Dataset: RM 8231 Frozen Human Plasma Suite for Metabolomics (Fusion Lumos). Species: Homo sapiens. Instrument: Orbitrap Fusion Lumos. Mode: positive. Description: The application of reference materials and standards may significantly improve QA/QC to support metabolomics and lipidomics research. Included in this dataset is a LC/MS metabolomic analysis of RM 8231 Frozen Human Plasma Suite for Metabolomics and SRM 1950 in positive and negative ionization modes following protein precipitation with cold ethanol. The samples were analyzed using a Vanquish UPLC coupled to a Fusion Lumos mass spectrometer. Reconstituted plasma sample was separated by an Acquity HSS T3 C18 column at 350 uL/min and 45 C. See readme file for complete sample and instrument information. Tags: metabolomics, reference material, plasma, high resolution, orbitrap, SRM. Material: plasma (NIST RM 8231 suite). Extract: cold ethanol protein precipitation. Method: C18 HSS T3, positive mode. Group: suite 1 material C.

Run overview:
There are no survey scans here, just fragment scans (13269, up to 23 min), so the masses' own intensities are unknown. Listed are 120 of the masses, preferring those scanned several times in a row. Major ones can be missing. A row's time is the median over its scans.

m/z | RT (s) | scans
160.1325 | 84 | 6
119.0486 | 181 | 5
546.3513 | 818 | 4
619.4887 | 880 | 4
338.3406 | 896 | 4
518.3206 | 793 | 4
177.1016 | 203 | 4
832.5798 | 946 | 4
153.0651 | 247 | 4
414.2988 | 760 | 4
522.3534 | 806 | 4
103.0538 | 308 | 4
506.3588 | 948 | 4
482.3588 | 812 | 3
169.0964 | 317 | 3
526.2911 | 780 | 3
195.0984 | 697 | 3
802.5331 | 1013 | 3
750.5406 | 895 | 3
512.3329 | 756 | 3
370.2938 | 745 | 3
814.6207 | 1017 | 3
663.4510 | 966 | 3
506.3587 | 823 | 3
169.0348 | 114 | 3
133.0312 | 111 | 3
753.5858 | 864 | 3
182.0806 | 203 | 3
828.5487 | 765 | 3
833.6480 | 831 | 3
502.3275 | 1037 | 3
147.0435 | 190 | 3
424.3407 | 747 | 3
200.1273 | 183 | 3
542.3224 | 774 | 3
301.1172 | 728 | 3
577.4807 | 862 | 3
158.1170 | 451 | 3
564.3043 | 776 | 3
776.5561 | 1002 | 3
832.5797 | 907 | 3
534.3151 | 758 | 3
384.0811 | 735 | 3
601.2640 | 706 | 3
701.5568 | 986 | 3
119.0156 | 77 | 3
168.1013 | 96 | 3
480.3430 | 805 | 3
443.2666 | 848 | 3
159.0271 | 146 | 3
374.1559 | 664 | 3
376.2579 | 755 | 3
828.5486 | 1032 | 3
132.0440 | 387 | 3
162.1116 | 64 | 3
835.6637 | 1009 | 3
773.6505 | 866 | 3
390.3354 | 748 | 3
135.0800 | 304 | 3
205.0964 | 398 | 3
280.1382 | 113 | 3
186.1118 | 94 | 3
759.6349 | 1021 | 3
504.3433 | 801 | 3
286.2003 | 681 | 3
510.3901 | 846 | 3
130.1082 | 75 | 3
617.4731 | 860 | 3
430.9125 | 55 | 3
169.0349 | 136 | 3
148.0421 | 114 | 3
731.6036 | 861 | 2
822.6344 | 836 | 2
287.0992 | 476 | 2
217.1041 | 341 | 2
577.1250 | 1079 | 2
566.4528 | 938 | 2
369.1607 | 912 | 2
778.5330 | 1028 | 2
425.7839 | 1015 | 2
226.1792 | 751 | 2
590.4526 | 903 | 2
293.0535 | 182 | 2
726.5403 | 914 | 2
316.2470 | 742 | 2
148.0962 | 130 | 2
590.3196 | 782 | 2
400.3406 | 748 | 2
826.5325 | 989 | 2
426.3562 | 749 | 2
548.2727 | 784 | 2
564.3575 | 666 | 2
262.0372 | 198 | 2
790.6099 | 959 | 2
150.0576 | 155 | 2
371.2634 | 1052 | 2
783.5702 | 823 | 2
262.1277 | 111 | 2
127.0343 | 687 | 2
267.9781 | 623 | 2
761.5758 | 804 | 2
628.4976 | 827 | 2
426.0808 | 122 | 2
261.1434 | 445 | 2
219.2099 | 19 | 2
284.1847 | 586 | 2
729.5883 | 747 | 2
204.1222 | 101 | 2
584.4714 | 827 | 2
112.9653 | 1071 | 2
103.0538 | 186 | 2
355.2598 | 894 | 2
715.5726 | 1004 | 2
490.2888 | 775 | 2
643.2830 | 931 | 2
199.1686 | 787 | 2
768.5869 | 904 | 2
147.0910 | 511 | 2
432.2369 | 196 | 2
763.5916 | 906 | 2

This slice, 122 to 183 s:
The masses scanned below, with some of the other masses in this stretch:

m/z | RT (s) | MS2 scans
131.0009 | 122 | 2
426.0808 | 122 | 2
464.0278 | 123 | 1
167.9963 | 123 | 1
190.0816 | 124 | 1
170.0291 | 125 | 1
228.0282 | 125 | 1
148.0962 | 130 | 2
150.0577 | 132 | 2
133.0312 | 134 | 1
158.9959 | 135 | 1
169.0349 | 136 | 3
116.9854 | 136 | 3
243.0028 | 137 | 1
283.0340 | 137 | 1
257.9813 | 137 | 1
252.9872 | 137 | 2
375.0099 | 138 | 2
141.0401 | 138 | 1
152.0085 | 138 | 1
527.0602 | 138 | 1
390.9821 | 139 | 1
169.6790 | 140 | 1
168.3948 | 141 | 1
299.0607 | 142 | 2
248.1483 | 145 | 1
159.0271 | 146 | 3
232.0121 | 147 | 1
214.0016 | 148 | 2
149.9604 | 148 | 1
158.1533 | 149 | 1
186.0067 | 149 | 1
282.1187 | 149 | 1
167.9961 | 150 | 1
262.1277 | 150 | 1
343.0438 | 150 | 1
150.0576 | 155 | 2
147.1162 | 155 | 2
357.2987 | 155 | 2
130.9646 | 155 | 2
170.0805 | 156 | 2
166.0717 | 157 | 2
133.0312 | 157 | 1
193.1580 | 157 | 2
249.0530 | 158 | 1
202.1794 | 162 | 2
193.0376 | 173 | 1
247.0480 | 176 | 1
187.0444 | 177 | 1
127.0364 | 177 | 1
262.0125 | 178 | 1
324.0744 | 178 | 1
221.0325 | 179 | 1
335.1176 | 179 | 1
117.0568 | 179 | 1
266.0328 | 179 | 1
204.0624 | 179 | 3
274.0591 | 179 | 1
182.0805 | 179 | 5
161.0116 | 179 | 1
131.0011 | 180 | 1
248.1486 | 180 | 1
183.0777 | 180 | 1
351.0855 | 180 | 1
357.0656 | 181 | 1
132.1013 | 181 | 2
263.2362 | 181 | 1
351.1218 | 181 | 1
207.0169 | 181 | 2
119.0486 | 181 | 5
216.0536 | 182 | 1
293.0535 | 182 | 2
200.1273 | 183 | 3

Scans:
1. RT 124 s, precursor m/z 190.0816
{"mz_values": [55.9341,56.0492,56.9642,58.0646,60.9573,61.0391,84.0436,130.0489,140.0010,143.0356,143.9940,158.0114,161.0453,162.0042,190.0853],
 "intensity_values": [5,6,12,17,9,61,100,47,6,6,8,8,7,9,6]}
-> Likely formula C6H11N3O4 ([M+H]+, ion C6H12N3O4+). Class: Carboxylic acids and derivatives.
Peak formulas, by exact mass:
  130.0489 C5H8NO3+
  84.0436 C4H6NO+
  58.0646 C3H8N+
  56.0492 C3H6N+
Possible structures for C6H11N3O4 [M+H]+ (probability):
  0.48 2-amino-5-(carbamoylamino)-5-oxopentanoic acid, NC(=O)NC(=O)CCC(N)C(=O)O
  0.05 5-amino-2-(carbamoylamino)-5-oxopentanoic acid, NC(=O)CCC(NC(N)=O)C(=O)O
  0.47 not listed

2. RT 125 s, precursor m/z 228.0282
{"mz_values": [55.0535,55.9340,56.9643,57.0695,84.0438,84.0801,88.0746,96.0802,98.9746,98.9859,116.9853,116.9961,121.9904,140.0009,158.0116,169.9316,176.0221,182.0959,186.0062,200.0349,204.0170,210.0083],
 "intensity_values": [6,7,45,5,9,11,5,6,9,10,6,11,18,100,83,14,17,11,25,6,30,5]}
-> Losses from the precursor: C5H7NO3 to 98.9859. By mass alone: 84.0438 C4H6NO+. No confident formula. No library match.

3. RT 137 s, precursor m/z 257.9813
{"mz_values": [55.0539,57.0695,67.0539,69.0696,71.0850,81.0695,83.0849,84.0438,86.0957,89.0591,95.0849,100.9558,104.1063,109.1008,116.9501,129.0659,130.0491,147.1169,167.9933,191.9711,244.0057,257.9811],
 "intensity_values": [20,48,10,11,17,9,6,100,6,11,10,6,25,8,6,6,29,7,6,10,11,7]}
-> By mass alone: 57.0695 C4H9+, 55.0539 C4H7+. No confident formula. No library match.

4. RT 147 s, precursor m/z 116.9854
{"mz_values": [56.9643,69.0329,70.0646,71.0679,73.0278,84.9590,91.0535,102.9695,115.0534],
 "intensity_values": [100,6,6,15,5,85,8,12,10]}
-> Reads as inorganic or metal-containing ion.

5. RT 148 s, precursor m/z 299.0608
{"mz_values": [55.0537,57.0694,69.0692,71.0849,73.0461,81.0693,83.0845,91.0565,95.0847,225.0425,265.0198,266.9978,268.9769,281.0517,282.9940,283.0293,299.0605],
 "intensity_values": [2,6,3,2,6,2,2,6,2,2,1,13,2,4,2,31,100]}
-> By mass alone: 95.0847 C7H11+, 83.0845 C6H11+, 81.0693 C6H9+, 71.0849 C5H11+, 69.0692 C5H9+, 57.0694 C4H9+, 55.0537 C4H7+. No confident formula. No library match.

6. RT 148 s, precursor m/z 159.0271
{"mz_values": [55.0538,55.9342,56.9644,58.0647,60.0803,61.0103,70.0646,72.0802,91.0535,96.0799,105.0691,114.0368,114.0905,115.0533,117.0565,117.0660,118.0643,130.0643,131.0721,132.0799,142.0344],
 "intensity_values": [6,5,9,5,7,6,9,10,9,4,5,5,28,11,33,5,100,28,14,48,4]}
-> Ion formula probably C5H4N4NaO+. Another ion of the same compound would help confirm this. Some main peaks are unassigned, so the spectrum may be mixed.

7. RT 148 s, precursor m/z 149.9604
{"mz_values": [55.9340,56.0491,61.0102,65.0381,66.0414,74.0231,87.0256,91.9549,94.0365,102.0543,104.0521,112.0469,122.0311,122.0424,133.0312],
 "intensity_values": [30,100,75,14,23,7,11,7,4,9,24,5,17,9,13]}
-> Reads as iron adduct ion (FeC2H6O4+). This scan alone may not settle the call.

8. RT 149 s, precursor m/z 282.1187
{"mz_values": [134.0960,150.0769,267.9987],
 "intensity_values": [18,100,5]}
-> Composition C11H16N5O4+; not identified further. Class: Purine nucleosides.
Peak formulas, by exact mass:
  150.0769 C6H8N5+
  134.0960 C9H12N+

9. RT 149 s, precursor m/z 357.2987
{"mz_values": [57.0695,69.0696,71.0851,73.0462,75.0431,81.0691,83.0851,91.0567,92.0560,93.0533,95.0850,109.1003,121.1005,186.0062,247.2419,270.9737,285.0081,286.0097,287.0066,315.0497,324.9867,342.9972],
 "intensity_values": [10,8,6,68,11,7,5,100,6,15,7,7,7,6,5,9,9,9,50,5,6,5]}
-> Ion formula probably C21H41O4+. Some main peaks are unassigned, so the spectrum may be mixed.

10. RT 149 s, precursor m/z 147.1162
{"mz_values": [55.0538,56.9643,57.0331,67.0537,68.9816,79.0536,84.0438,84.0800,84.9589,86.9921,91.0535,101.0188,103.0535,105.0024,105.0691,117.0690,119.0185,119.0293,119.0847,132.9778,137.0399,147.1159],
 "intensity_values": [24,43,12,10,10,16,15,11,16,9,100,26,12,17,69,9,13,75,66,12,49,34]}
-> Losses from the precursor: C2H4 to 119.0847, C3H6 to 105.0691, C4H8 to 91.0535, C5H8 to 79.0536. By mass alone: 119.0847 C9H11+, 117.0690 C9H9+, 105.0691 C8H9+, 103.0535 C8H7+, 91.0535 C7H7+, 79.0536 C6H7+, 67.0537 C5H7+, 55.0538 C4H7+. No confident formula. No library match.

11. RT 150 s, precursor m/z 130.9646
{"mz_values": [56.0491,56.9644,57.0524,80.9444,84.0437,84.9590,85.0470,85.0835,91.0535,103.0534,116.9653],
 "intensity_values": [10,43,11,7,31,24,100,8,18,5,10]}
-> Losses from the precursor: CH2O2 to 84.9590, C2H2O3 to 56.9644. No confident formula. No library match.

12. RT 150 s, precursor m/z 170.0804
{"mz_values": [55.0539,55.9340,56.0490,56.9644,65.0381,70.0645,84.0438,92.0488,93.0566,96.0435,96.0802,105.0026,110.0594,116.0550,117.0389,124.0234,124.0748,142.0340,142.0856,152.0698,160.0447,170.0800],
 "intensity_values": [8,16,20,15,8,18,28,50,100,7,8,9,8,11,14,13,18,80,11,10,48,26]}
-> Likely formula C8H11NO3 ([M+H]+, ion C8H12NO3+).
Peak formulas, by exact mass:
  170.0800 precursor
  152.0698 C8H10NO2+
  142.0856 C7H12NO2+
  124.0748 C7H10NO+
  110.0594 C6H8NO+
  96.0802 C6H10N+
  96.0435 C5H6NO+
  93.0566 C6H7N+•
  92.0488 C6H6N+
  84.0438 C4H6NO+
  70.0645 C4H8N+
  65.0381 C5H5+
  56.0490 C3H6N+
  55.0539 C4H7+
Possible structures for C8H11NO3 [M+H]+ (probability):
  0.08 pyridoxine, Cc1ncc(CO)c(CO)c1O
  0.07 7-(hydroxymethyl)-2,3-dihydro-1H-pyrrolizine-1,2-diol, OCc1ccn2c1C(O)C(O)C2
  0.85 not listed

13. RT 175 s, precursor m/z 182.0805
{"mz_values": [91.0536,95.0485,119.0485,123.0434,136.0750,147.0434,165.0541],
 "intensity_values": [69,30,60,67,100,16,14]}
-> C9H11NO3, seen as [M+H]+. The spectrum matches Tyrosine, NC(Cc1ccc(O)cc1)C(=O)O (MSI level 2). Compound class: Carboxylic acids and derivatives.
Peak formulas, by exact mass:
  165.0541 C9H9O3+
  147.0434 C9H7O2+
  136.0750 C8H10NO+
  123.0434 C7H7O2+
  119.0485 C8H7O+
  95.0485 C6H7O+
  91.0536 C7H7+

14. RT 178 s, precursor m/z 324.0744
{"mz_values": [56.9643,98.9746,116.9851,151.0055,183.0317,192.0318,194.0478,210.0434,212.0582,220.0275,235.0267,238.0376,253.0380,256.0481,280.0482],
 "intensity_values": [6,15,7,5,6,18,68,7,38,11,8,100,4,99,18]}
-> Reads as metal adduct ion.

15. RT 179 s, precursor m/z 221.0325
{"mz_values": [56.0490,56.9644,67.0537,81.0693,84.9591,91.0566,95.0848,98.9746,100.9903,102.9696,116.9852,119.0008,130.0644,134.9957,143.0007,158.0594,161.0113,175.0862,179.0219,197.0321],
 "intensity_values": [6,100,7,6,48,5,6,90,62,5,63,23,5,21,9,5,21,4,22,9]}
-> Reads as calcium adduct ion (CaC6H13O6+).

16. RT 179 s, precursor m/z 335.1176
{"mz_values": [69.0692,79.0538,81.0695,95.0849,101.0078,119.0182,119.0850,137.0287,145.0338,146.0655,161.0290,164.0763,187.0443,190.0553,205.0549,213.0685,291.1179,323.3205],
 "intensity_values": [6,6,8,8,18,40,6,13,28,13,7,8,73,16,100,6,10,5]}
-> By mass alone: 119.0850 C9H11+, 95.0849 C7H11+, 81.0695 C6H9+, 79.0538 C6H7+, 69.0692 C5H9+. No confident formula. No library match.

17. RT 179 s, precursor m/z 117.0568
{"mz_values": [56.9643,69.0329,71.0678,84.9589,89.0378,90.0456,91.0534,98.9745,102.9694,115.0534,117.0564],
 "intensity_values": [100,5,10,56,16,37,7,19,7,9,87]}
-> Losses from the precursor: HCN to 90.0456. By mass alone: 89.0378 C7H5+. No confident formula. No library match.

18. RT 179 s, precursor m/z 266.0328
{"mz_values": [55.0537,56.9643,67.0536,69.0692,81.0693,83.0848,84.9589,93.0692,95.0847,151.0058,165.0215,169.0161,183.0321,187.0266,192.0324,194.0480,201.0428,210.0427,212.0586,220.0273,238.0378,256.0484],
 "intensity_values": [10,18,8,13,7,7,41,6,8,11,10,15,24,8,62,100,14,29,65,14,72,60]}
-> Reads as calcium adduct ion (CaC10H12NO5+).

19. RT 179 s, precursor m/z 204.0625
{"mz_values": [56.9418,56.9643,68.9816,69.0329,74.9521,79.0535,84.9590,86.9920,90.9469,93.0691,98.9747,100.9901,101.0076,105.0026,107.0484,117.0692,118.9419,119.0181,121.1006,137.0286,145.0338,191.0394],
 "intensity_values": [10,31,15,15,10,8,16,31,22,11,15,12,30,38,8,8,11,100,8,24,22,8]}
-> Elutes with scan 13, and the two masses fit one molecule, C9H11NO3, as [M+H]+ there and [M+Na]+ here. The ion is then C9H11NNaO3+.

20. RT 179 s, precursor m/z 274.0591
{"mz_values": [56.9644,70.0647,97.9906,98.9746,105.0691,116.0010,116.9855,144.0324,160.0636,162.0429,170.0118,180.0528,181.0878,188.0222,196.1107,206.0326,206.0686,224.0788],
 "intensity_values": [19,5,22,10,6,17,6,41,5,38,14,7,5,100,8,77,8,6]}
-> Reads as calcium adduct ion (CaC9H16NO6+).

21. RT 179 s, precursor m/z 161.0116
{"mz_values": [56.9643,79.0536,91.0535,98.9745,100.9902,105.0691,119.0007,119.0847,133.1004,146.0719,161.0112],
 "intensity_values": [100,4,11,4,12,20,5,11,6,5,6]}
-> Reads as metal adduct ion.

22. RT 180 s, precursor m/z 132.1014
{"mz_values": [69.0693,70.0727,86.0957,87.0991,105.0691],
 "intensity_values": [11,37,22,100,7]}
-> Composition C6H14NO2+; not identified further. Some main peaks are unassigned, so the spectrum may be mixed.

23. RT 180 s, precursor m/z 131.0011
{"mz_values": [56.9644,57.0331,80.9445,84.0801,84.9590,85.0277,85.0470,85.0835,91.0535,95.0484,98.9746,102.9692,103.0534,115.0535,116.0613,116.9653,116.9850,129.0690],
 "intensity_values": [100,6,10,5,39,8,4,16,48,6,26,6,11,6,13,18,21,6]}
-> Reads as calcium adduct ion (CaC3H7O3+).

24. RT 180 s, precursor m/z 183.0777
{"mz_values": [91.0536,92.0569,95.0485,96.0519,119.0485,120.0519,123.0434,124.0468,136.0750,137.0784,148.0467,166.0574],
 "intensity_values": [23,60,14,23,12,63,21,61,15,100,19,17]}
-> By mass alone: 95.0485 C6H7O+, 91.0536 C7H7+. No confident formula. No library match.

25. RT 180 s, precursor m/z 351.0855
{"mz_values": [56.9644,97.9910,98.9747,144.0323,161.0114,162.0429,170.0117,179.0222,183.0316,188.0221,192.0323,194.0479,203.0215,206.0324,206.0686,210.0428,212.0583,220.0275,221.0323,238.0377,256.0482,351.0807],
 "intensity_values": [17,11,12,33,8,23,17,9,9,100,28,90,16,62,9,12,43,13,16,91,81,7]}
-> Reads as metal adduct ion.

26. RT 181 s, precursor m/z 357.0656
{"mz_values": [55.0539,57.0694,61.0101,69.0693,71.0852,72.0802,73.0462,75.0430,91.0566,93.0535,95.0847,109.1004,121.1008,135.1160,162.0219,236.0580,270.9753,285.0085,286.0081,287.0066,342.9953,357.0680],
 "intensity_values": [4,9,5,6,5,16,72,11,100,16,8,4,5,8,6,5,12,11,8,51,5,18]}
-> By mass alone: 135.1160 C10H15+, 121.1008 C9H13+, 95.0847 C7H11+, 93.0535 C3H9O3+, 75.0430 C3H7O2+, 72.0802 C4H10N+, 69.0693 C5H9+, 57.0694 C4H9+. No confident formula. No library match.

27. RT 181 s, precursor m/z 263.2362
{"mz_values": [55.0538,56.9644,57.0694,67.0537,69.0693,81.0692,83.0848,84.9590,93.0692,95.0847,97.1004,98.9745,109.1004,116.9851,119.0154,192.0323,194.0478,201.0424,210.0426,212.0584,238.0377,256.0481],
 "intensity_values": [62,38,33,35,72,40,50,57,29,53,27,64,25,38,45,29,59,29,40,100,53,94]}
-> Composition C18H31O+; not identified further. This scan alone may not settle the call. Some main peaks are unassigned, so the spectrum may be mixed.

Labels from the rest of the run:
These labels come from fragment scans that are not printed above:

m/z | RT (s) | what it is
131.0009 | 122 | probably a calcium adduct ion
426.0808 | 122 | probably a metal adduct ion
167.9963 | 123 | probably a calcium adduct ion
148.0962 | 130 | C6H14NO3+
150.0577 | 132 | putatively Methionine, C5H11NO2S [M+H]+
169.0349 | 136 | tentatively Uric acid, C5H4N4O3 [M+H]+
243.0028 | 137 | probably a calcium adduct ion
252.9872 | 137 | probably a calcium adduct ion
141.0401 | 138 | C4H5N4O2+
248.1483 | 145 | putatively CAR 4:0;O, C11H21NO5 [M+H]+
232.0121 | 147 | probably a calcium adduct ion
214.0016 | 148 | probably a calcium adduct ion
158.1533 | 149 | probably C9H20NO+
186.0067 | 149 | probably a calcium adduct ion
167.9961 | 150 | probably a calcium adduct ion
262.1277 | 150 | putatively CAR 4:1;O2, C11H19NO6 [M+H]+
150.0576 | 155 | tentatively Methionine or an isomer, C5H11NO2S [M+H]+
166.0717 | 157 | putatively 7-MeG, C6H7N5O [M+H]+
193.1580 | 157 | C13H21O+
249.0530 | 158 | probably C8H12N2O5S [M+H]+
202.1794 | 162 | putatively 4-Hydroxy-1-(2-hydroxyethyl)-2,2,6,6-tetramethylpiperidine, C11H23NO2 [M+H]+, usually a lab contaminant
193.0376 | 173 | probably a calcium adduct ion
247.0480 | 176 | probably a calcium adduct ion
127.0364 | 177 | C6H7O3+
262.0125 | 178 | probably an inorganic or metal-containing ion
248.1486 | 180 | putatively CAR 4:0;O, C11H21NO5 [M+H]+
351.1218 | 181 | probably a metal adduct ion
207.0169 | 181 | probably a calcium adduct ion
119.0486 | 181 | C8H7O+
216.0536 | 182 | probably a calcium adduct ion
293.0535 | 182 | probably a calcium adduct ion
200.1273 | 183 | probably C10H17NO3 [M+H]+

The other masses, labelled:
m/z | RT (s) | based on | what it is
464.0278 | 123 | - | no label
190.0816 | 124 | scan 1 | probably C6H11N3O4 [M+H]+
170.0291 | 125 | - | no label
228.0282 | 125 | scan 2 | no label
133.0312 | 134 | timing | probably [M+H-NH3]+ of the molecule that gives 150.0577 (putatively Methionine)
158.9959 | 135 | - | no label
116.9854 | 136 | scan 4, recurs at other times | probably an inorganic or metal-containing ion (perhaps background, or a peak's tail)
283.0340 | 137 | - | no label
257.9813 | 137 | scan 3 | no label
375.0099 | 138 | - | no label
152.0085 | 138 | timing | probably [M+H-NH3]+ of the molecule that gives 169.0349 (tentatively Uric acid)
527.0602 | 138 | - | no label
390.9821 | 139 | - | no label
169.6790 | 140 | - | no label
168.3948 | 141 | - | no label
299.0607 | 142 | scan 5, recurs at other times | no label (perhaps background, or a peak's tail)
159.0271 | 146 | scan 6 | tentatively C5H4N4NaO+ (the spectrum may be mixed)
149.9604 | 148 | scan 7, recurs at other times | probably an iron adduct ion (perhaps background, or a peak's tail)
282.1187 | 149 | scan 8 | C11H16N5O4+
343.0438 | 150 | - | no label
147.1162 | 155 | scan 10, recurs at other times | no label (perhaps background, or a peak's tail)
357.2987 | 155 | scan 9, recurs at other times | tentatively C21H41O4+ (the spectrum may be mixed) (perhaps background, or a peak's tail)
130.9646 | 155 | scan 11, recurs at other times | no label (perhaps background, or a peak's tail)
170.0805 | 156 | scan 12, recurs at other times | probably C8H11NO3 [M+H]+ (perhaps background, or a peak's tail)
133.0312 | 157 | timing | probably [M+H-NH3]+ of the molecule that gives 150.0576 (tentatively Methionine or an isomer)
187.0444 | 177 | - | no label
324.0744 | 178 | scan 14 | probably a metal adduct ion
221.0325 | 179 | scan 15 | probably a calcium adduct ion
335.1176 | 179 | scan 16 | no label
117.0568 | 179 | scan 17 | no label
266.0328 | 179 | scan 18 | probably a calcium adduct ion
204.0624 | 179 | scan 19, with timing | probably [M+Na]+ of the molecule that gives 182.0805 (putatively Tyrosine)
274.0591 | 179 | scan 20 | probably a calcium adduct ion
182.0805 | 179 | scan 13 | putatively Tyrosine, C9H11NO3 [M+H]+
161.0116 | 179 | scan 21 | probably a metal adduct ion
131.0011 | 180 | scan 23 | probably a calcium adduct ion
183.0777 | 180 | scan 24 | no label
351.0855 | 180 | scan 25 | probably a metal adduct ion
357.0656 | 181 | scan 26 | no label
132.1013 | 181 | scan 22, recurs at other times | probably C6H14NO2+ (the spectrum may be mixed) (perhaps background, or a peak's tail)
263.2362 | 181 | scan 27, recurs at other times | probably C18H31O+ (the spectrum may be mixed) (perhaps background, or a peak's tail)

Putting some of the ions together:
- At 132 s, 2 masses probably come from one molecule, putatively Methionine (C5H11NO2S): 150.0577 [M+H]+ and 133.0312 [M+H-NH3]+.
- At 136 s, 2 masses probably come from one molecule, tentatively Uric acid (C5H4N4O3): 169.0349 [M+H]+ and 152.0085 [M+H-NH3]+.
- At 155 s, 2 masses probably come from one molecule, tentatively Methionine or an isomer (C5H11NO2S): 150.0576 [M+H]+ and 133.0312 [M+H-NH3]+.
- At 179 s, 2 masses probably come from one molecule, putatively Tyrosine (C9H11NO3): 182.0805 [M+H]+ and 204.0624 [M+Na]+.